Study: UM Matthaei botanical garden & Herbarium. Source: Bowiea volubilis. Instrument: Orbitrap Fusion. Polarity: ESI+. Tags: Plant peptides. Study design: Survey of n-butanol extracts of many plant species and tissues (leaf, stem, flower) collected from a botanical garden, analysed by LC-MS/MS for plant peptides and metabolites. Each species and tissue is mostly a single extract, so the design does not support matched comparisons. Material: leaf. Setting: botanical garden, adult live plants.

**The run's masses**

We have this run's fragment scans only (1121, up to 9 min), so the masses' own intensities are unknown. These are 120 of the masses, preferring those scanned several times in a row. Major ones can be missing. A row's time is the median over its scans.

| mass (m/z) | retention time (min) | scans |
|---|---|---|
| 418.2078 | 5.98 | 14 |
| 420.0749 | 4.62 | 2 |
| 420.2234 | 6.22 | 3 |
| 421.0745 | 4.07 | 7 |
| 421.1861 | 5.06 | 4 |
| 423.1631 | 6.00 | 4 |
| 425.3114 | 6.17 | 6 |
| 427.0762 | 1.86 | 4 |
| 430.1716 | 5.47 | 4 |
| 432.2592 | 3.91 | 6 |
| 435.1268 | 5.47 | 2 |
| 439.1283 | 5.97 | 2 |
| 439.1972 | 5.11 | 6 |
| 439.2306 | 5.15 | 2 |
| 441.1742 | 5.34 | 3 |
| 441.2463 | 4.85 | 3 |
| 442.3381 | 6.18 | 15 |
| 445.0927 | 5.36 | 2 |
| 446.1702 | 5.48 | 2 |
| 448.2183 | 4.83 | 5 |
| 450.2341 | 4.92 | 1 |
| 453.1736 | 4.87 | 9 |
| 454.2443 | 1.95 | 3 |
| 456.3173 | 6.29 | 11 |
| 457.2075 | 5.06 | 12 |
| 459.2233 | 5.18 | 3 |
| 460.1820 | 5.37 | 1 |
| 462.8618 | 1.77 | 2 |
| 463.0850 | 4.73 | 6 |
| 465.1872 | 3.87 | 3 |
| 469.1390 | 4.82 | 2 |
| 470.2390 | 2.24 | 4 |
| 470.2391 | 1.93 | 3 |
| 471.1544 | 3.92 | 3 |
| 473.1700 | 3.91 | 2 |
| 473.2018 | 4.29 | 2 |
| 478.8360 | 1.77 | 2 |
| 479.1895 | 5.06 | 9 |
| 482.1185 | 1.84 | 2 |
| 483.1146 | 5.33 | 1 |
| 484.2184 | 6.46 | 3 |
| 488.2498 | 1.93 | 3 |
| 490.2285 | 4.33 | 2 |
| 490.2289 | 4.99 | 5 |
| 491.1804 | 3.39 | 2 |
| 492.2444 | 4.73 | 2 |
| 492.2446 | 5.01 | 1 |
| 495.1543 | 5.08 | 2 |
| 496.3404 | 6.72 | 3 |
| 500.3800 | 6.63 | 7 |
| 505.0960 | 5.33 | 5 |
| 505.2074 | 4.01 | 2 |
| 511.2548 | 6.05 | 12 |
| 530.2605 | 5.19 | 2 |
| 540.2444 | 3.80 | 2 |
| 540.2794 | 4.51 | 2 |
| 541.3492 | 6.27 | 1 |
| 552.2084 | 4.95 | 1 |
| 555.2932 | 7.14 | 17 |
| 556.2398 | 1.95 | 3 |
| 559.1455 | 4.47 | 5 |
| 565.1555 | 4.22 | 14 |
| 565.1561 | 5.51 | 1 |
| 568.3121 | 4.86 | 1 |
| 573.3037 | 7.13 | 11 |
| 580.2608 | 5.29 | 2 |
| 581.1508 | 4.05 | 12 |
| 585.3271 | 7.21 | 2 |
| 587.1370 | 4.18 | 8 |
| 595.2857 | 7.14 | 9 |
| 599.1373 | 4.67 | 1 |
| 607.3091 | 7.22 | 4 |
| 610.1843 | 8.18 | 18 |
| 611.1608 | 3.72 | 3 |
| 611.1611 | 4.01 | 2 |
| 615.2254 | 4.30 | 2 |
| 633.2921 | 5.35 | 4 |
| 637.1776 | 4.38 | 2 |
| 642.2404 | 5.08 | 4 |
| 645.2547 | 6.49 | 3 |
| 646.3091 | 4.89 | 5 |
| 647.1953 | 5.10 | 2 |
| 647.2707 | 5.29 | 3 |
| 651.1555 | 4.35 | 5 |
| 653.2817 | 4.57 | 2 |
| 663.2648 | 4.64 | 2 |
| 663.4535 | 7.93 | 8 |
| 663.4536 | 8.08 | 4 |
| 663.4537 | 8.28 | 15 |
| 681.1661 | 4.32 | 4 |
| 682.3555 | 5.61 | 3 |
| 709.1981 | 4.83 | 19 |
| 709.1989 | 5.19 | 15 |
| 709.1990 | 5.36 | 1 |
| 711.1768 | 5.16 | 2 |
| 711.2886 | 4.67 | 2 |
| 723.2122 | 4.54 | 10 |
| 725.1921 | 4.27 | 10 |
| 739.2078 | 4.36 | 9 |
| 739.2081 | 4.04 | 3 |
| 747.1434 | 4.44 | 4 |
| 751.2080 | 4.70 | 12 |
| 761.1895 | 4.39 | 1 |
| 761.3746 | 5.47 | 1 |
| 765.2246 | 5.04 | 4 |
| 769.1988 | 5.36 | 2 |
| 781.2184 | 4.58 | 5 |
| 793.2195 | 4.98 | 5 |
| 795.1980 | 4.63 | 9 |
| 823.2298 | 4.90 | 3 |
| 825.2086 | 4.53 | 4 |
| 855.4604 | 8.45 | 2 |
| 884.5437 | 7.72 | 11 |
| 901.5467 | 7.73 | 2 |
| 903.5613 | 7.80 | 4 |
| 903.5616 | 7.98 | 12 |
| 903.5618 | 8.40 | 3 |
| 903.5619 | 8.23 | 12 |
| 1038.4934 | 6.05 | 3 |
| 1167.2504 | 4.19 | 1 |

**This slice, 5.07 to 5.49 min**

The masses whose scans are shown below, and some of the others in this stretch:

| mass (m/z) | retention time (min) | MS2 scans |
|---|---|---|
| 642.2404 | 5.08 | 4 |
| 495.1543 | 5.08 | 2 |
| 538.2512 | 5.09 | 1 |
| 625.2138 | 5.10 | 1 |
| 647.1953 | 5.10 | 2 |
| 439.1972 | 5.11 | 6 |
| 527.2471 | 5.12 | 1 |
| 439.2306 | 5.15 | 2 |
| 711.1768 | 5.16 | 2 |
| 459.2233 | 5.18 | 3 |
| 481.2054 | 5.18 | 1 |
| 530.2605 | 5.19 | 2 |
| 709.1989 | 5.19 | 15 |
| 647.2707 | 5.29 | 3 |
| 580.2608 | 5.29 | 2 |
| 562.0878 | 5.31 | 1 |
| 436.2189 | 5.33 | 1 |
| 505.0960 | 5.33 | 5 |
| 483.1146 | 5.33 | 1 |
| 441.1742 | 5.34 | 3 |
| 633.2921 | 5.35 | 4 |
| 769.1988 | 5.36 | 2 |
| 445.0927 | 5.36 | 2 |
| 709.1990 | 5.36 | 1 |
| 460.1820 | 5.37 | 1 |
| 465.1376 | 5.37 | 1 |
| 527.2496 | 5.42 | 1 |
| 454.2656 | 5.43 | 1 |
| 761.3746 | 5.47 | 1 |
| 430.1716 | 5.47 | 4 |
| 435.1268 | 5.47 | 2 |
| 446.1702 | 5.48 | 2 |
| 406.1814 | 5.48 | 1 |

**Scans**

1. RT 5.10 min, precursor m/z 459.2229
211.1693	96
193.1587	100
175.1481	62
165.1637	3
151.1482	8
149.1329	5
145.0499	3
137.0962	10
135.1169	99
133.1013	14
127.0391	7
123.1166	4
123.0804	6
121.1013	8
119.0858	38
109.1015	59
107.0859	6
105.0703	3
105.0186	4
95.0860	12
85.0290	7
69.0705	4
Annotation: Tentatively CC1=CC(=O)CC(C)(C)C1CCC(C)OC1OC(COC(=O)CC(=O)O)C(O)C(O)C1O or a related isomer (C22H34O10, [M+H]+).
Assigned peaks: 85.0290 = C4H5O2+; 95.0860 = C7H11+; 107.0859 = C8H11+; 109.1015 = C8H13+; 119.0858 = C9H11+; 121.1013 = C9H13+; 123.0804 = C8H11O+; 127.0391 = C6H7O3+; 133.1013 = C10H13+; 135.1169 = C10H15+; 137.0962 = C9H13O+; 149.1329 = C11H17+; 151.1482 = C11H19+; 175.1481 = C13H19+; 193.1587 = C13H21O+; 211.1693 = C13H23O2+

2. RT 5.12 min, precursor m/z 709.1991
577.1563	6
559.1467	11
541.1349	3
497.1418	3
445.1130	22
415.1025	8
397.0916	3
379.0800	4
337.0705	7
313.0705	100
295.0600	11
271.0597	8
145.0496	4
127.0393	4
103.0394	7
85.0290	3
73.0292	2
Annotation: Likely formula C32H36O18 ([M+H]+, ion C32H37O18+). Likely class: Flavonoids.
Assigned peaks: 103.0394 = C4H7O3+; 271.0597 = C15H11O5+; 295.0600 = C17H11O5+; 313.0705 = C17H13O6+; 337.0705 = C19H13O6+; 415.1025 = C21H19O9+; 445.1130 = C22H21O10+; 559.1467 = C27H27O13+; 577.1563 = C27H29O14+

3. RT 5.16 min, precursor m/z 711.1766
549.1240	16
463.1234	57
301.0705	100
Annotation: Likely formula C31H34O19 ([M+H]+, ion C31H35O19+). Likely class: Flavonoids.
Candidates for C31H34O19 [M+H]+, with the chance of each: COc1cc(O)c2c(=O)c(OC3OC(COC(=O)CC(=O)O)C(O)C(O)C3O)c(-c3ccc(OC4OC(CO)C(O)C(O)C4O)cc3)oc2c1 (0.44); none of these (0.56)
Assigned peaks: 301.0705 = C16H13O6+; 463.1234 = C22H23O11+; 549.1240 = C25H25O14+

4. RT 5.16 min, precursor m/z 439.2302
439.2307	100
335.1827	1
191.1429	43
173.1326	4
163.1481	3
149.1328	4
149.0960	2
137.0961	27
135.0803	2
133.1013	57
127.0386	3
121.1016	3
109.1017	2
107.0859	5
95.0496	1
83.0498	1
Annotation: Likely formula C21H36O8 ([M+Na]+, ion C21H36NaO8+).
Assigned peaks: 107.0859 = C8H11+; 121.1016 = C9H13+; 127.0386 = C6H7O3+; 133.1013 = C10H13+; 137.0961 = C9H13O+; 149.0960 = C10H13O+; 149.1328 = C11H17+; 163.1481 = C12H19+; 173.1326 = C13H17+; 191.1429 = C13H19O+; 439.2307 = C21H36NaO8+ precursor

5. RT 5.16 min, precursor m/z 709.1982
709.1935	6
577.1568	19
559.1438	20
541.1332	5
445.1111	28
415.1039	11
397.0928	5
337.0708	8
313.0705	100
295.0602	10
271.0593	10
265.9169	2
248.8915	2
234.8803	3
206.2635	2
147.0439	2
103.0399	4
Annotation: Likely formula C32H36O18 ([M+H]+, ion C32H37O18+). Likely class: Flavonoids.
Assigned peaks: 271.0593 = C15H11O5+; 295.0602 = C17H11O5+; 313.0705 = C17H13O6+; 337.0708 = C19H13O6+; 397.0928 = C21H17O8+; 415.1039 = C21H19O9+; 445.1111 = C22H21O10+; 541.1332 = C27H25O12+; 559.1438 = C27H27O13+; 577.1568 = C27H29O14+; 709.1935 = C32H37O18+ precursor

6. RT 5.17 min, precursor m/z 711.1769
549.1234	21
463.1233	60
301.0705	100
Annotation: Likely formula C31H34O19 ([M+H]+, ion C31H35O19+). Likely class: Flavonoids.
Assigned peaks: 301.0705 = C16H13O6+; 463.1233 = C22H23O11+; 549.1234 = C25H25O14+

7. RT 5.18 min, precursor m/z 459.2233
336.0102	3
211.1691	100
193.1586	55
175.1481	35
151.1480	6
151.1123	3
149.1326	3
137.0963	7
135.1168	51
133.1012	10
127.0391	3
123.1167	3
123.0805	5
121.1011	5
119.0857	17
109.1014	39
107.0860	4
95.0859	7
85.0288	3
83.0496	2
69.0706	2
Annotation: Tentatively CC1=CC(=O)CC(C)(C)C1CCC(C)OC1OC(COC(=O)CC(=O)O)C(O)C(O)C1O or a related isomer (C22H34O10, [M+H]+). Likely class: Fatty Acyls.
Assigned peaks: 95.0859 = C7H11+; 109.1014 = C8H13+; 119.0857 = C9H11+; 121.1011 = C9H13+; 123.0805 = C8H11O+; 133.1012 = C10H13+; 135.1168 = C10H15+; 137.0963 = C9H13O+; 151.1480 = C11H19+; 175.1481 = C13H19+; 193.1586 = C13H21O+; 211.1691 = C13H23O2+

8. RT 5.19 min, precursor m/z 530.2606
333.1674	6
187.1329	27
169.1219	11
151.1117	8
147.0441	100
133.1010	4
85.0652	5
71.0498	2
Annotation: Likely formula C25H36O11 ([M+NH4]+, ion C25H40NO11+).
Assigned peaks: 85.0652 = C5H9O+; 133.1010 = C10H13+; 147.0441 = C9H7O2+; 151.1117 = C10H15O+; 169.1219 = C10H17O2+; 187.1329 = C10H19O3+

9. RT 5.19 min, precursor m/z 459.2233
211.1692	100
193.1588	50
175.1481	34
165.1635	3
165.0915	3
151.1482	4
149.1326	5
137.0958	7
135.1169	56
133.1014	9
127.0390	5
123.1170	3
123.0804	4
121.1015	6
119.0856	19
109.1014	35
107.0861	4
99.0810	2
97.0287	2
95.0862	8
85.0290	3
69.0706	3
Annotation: Tentatively CC1=CC(=O)CC(C)(C)C1CCC(C)OC1OC(COC(=O)CC(=O)O)C(O)C(O)C1O or a related isomer (C22H34O10, [M+H]+).
Assigned peaks: 95.0862 = C7H11+; 109.1014 = C8H13+; 119.0856 = C9H11+; 121.1015 = C9H13+; 127.0390 = C6H7O3+; 133.1014 = C10H13+; 135.1169 = C10H15+; 137.0958 = C9H13O+; 149.1326 = C11H17+; 151.1482 = C11H19+; 175.1481 = C13H19+; 193.1588 = C13H21O+; 211.1692 = C13H23O2+

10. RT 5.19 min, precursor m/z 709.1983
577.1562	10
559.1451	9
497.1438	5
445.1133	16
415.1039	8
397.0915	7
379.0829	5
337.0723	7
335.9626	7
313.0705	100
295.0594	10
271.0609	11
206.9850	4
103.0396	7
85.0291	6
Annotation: Likely formula C32H36O18 ([M+H]+, ion C32H37O18+).
Assigned peaks: 85.0291 = C4H5O2+; 103.0396 = C4H7O3+; 271.0609 = C15H11O5+; 295.0594 = C17H11O5+; 313.0705 = C17H13O6+; 337.0723 = C19H13O6+; 379.0829 = C21H15O7+; 397.0915 = C21H17O8+; 415.1039 = C21H19O9+; 445.1133 = C22H21O10+; 497.1438 = C26H25O10+; 559.1451 = C27H27O13+; 577.1562 = C27H29O14+

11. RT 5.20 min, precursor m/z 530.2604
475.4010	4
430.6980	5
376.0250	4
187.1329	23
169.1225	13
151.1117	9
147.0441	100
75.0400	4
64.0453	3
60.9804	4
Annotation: Likely formula C25H36O11 ([M+NH4]+, ion C25H40NO11+).
Assigned peaks: 147.0441 = C9H7O2+; 151.1117 = C10H15O+; 169.1225 = C10H17O2+; 187.1329 = C10H19O3+

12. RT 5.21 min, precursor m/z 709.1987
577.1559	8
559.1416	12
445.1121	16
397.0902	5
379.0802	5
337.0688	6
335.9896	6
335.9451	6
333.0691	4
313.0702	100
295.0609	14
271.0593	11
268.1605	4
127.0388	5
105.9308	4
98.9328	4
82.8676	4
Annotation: Likely formula C32H36O18 ([M+H]+, ion C32H37O18+). Likely class: Flavonoids.
Assigned peaks: 127.0388 = C6H7O3+; 271.0593 = C15H11O5+; 295.0609 = C17H11O5+; 313.0702 = C17H13O6+; 379.0802 = C21H15O7+; 397.0902 = C21H17O8+; 445.1121 = C22H21O10+; 577.1559 = C27H29O14+

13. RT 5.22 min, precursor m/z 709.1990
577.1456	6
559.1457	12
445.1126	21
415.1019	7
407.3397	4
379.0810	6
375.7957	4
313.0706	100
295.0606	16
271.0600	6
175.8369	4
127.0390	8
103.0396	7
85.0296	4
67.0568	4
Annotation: Likely formula C32H36O18 ([M+H]+, ion C32H37O18+). Likely class: Flavonoids.
Assigned peaks: 103.0396 = C4H7O3+; 127.0390 = C6H7O3+; 271.0600 = C15H11O5+; 295.0606 = C17H11O5+; 313.0706 = C17H13O6+; 379.0810 = C21H15O7+; 415.1019 = C21H19O9+; 445.1126 = C22H21O10+; 559.1457 = C27H27O13+

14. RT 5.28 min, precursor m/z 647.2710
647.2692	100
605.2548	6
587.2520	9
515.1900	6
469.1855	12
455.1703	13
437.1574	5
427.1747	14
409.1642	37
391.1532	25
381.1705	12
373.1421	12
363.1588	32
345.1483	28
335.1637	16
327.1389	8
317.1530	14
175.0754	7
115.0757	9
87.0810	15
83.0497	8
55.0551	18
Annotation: Likely formula C33H42O13 ([M+H]+, ion C33H43O13+).
Assigned peaks: 55.0551 = C4H7+; 83.0497 = C5H7O+; 87.0810 = C5H11O+; 115.0757 = C6H11O2+; 175.0754 = C11H11O2+; 317.1530 = C22H21O2+; 327.1389 = C23H19O2+; 335.1637 = C22H23O3+; 345.1483 = C23H21O3+; 363.1588 = C23H23O4+; 381.1705 = C23H25O5+; 391.1532 = C24H23O5+; 409.1642 = C24H25O6+; 427.1747 = C24H27O7+; 455.1703 = C25H27O8+; 469.1855 = C26H29O8+; 515.1900 = C27H31O10+; 587.2520 = C31H39O11+; 647.2692 = C33H43O13+ precursor

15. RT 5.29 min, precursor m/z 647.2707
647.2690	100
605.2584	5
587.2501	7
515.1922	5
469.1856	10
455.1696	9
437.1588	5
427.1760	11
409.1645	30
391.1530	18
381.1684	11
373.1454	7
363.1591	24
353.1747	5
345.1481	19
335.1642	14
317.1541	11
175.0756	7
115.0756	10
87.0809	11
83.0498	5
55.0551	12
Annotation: Likely formula C33H42O13 ([M+H]+, ion C33H43O13+).
Assigned peaks: 55.0551 = C4H7+; 83.0498 = C5H7O+; 87.0809 = C5H11O+; 115.0756 = C6H11O2+; 175.0756 = C11H11O2+; 317.1541 = C22H21O2+; 335.1642 = C22H23O3+; 345.1481 = C23H21O3+; 353.1747 = C22H25O4+; 363.1591 = C23H23O4+; 381.1684 = C23H25O5+; 391.1530 = C24H23O5+; 409.1645 = C24H25O6+; 427.1760 = C24H27O7+; 437.1588 = C25H25O7+; 455.1696 = C25H27O8+; 469.1856 = C26H29O8+; 515.1922 = C27H31O10+; 587.2501 = C31H39O11+; 605.2584 = C31H41O12+; 647.2690 = C33H43O13+ precursor

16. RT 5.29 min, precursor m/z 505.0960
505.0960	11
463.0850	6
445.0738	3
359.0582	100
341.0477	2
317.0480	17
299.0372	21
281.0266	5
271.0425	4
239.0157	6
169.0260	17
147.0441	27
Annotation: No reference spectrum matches. Formula candidates: C21H22NaO13+ 0.42.

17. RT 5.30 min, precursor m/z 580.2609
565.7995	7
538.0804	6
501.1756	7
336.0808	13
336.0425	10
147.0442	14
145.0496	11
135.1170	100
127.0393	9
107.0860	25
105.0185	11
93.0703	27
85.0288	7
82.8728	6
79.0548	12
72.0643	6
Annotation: Likely formula C25H38O14 ([M+NH4]+, ion C25H42NO14+). Likely class: Prenol lipids.
Assigned peaks: 79.0548 = C6H7+; 85.0288 = C4H5O2+; 93.0703 = C7H9+; 105.0185 = C3H5O4+; 107.0860 = C8H11+; 127.0393 = C6H7O3+; 135.1170 = C10H15+; 145.0496 = C6H9O4+; 147.0442 = C9H7O2+; 336.0425 = C7H14NO14+

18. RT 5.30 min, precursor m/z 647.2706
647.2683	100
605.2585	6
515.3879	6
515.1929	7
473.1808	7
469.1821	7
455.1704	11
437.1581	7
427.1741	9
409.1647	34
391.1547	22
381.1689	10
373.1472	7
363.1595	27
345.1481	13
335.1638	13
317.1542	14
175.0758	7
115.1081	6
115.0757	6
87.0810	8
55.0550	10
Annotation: Likely formula C33H42O13 ([M+H]+, ion C33H43O13+).
Assigned peaks: 55.0550 = C4H7+; 87.0810 = C5H11O+; 115.0757 = C6H11O2+; 175.0758 = C11H11O2+; 317.1542 = C22H21O2+; 335.1638 = C22H23O3+; 345.1481 = C23H21O3+; 363.1595 = C23H23O4+; 381.1689 = C23H25O5+; 391.1547 = C24H23O5+; 409.1647 = C24H25O6+; 427.1741 = C24H27O7+; 437.1581 = C25H25O7+; 455.1704 = C25H27O8+; 473.1808 = C25H29O9+; 515.1929 = C27H31O10+; 605.2585 = C31H41O12+; 647.2683 = C33H43O13+ precursor

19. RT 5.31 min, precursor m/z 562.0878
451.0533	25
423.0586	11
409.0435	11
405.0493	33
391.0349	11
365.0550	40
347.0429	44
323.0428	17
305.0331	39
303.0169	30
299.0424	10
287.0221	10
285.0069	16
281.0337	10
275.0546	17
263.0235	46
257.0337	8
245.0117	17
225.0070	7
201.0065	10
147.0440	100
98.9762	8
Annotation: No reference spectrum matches. Formula candidates: C21H24NO15S+ 0.41.

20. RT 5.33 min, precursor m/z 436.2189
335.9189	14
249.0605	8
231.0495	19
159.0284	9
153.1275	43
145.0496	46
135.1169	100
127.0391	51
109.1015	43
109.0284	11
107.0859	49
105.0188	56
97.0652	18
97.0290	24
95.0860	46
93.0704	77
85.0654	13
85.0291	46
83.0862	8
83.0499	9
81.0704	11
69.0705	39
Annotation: Level 3: related to the [M+NH4]+ ion of 2-[(2E)-4-hydroxy-3,7-dimethylocta-2,6-dienoxy]-6-(hydroxymethyl)oxane-3,4,5-triol, CC(C)=CCC(O)C(C)=CCOC1OC(CO)C(O)C(O)C1O, with +C3H2O3 (+86.0004 Da). Likely C19H30O10, observed as [M+NH4]+. The formula is firmer than the structure.
Assigned peaks: 69.0705 = C5H9+; 81.0704 = C6H9+; 83.0499 = C5H7O+; 85.0291 = C4H5O2+; 85.0654 = C5H9O+; 93.0704 = C7H9+; 95.0860 = C7H11+; 97.0290 = C5H5O2+; 97.0652 = C6H9O+; 107.0859 = C8H11+; 109.0284 = C6H5O2+; 109.1015 = C8H13+; 127.0391 = C6H7O3+; 135.1169 = C10H15+; 145.0496 = C6H9O4+; 153.1275 = C10H17O+; 159.0284 = C6H7O5+; 231.0495 = C9H11O7+; 249.0605 = C9H13O8+

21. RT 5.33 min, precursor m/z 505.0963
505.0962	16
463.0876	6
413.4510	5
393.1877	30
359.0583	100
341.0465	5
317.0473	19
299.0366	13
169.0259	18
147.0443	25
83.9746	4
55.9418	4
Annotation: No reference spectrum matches. Formula candidates: C21H22NaO13+ 0.13.

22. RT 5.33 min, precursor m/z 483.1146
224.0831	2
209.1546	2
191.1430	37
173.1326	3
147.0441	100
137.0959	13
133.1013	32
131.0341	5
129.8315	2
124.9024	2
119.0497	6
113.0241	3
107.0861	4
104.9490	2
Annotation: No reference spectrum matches. Formula candidates: C21H23O13+ 0.86; C22H27O8S2+ 0.10. If right, neutral C21H22O13, [M+H]+. Assuming C21H23O13+: assigned ions: 191.1430 C13H19O+, 147.0441 C9H7O2+, 137.0959 C9H13O+, 133.1013 C10H13+, 131.0341 C5H7O4+, 119.0497 C8H7O+.

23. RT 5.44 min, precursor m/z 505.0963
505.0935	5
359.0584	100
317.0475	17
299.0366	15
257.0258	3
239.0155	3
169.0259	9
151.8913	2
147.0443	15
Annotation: Ion formula probably C23H21O13+. This scan alone may not settle the call.

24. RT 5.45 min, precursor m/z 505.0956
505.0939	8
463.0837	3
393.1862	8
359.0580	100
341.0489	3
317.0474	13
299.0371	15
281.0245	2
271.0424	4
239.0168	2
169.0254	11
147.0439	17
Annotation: Ion formula probably C23H21O13+. This scan alone may not settle the call.

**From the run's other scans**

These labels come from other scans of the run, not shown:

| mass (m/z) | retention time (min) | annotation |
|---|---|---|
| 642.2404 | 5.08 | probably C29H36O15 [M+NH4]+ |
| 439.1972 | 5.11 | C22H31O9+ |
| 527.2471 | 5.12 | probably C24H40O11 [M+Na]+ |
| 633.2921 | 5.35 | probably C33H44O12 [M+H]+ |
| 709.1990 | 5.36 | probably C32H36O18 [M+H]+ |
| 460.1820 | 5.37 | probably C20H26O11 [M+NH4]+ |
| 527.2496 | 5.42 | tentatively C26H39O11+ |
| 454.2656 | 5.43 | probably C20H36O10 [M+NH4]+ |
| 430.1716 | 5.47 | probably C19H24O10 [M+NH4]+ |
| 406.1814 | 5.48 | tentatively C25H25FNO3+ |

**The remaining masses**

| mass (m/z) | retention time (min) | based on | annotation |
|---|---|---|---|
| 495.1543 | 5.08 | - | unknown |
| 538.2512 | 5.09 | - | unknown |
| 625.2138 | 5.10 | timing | probably [M+H]+ of the molecule that gives 642.2404 (C29H36O15) |
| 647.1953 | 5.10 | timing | probably [M+Na]+ of the molecule that gives 642.2404 (C29H36O15) |
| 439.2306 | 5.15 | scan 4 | probably C21H36O8 [M+Na]+ |
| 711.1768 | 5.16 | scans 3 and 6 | probably C31H34O19 [M+H]+ |
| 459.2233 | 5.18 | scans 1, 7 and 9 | tentatively CC1=CC(=O)CC(C)(C)C1CCC(C)OC1OC(COC(=O)CC(=O)O)C(O)C(O)C1O or an isomer, C22H34O10 [M+H]+ |
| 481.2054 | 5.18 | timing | probably [M+Na]+ of the molecule that gives 459.2233 (C22H34O10) |
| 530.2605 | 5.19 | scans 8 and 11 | probably C25H36O11 [M+NH4]+ |
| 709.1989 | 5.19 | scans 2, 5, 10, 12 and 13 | probably C32H36O18 [M+H]+ |
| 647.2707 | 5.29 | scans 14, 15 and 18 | probably C33H42O13 [M+H]+ |
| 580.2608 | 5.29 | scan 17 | probably C25H38O14 [M+NH4]+ |
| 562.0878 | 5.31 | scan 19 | unknown |
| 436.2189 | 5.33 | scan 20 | probably C19H30O10 [M+NH4]+ |
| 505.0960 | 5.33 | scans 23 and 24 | tentatively C23H21O13+ |
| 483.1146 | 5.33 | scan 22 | unknown |
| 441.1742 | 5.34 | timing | probably [M+Na]+ of the molecule that gives 436.2189 (C19H30O10) |
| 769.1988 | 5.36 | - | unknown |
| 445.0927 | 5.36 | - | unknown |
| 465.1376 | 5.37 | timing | probably [M+Na]+ of the molecule that gives 460.1820 (C20H26O11) |
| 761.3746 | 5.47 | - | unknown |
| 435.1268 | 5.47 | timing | probably [M+Na]+ of the molecule that gives 430.1716 (C19H24O10) |
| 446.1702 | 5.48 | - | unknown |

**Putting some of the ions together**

- At 5.08 min, 3 masses probably come from one molecule, C29H36O15: 642.2404 [M+NH4]+, 625.2138 [M+H]+ and 647.1953 [M+Na]+.
- At 5.18 min, 2 masses probably come from one molecule, tentatively CC1=CC(=O)CC(C)(C)C1CCC(C)OC1OC(COC(=O)CC(=O)O)C(O)C(O)C1O or an isomer (C22H34O10): 459.2233 [M+H]+ and 481.2054 [M+Na]+.
- At 5.33 min, 2 masses probably come from one molecule, C19H30O10: 436.2189 [M+NH4]+ and 441.1742 [M+Na]+.
- At 5.37 min, 2 masses probably come from one molecule, C20H26O11: 460.1820 [M+NH4]+ and 465.1376 [M+Na]+.
- At 5.47 min, 2 masses probably come from one molecule, C19H24O10: 430.1716 [M+NH4]+ and 435.1268 [M+Na]+.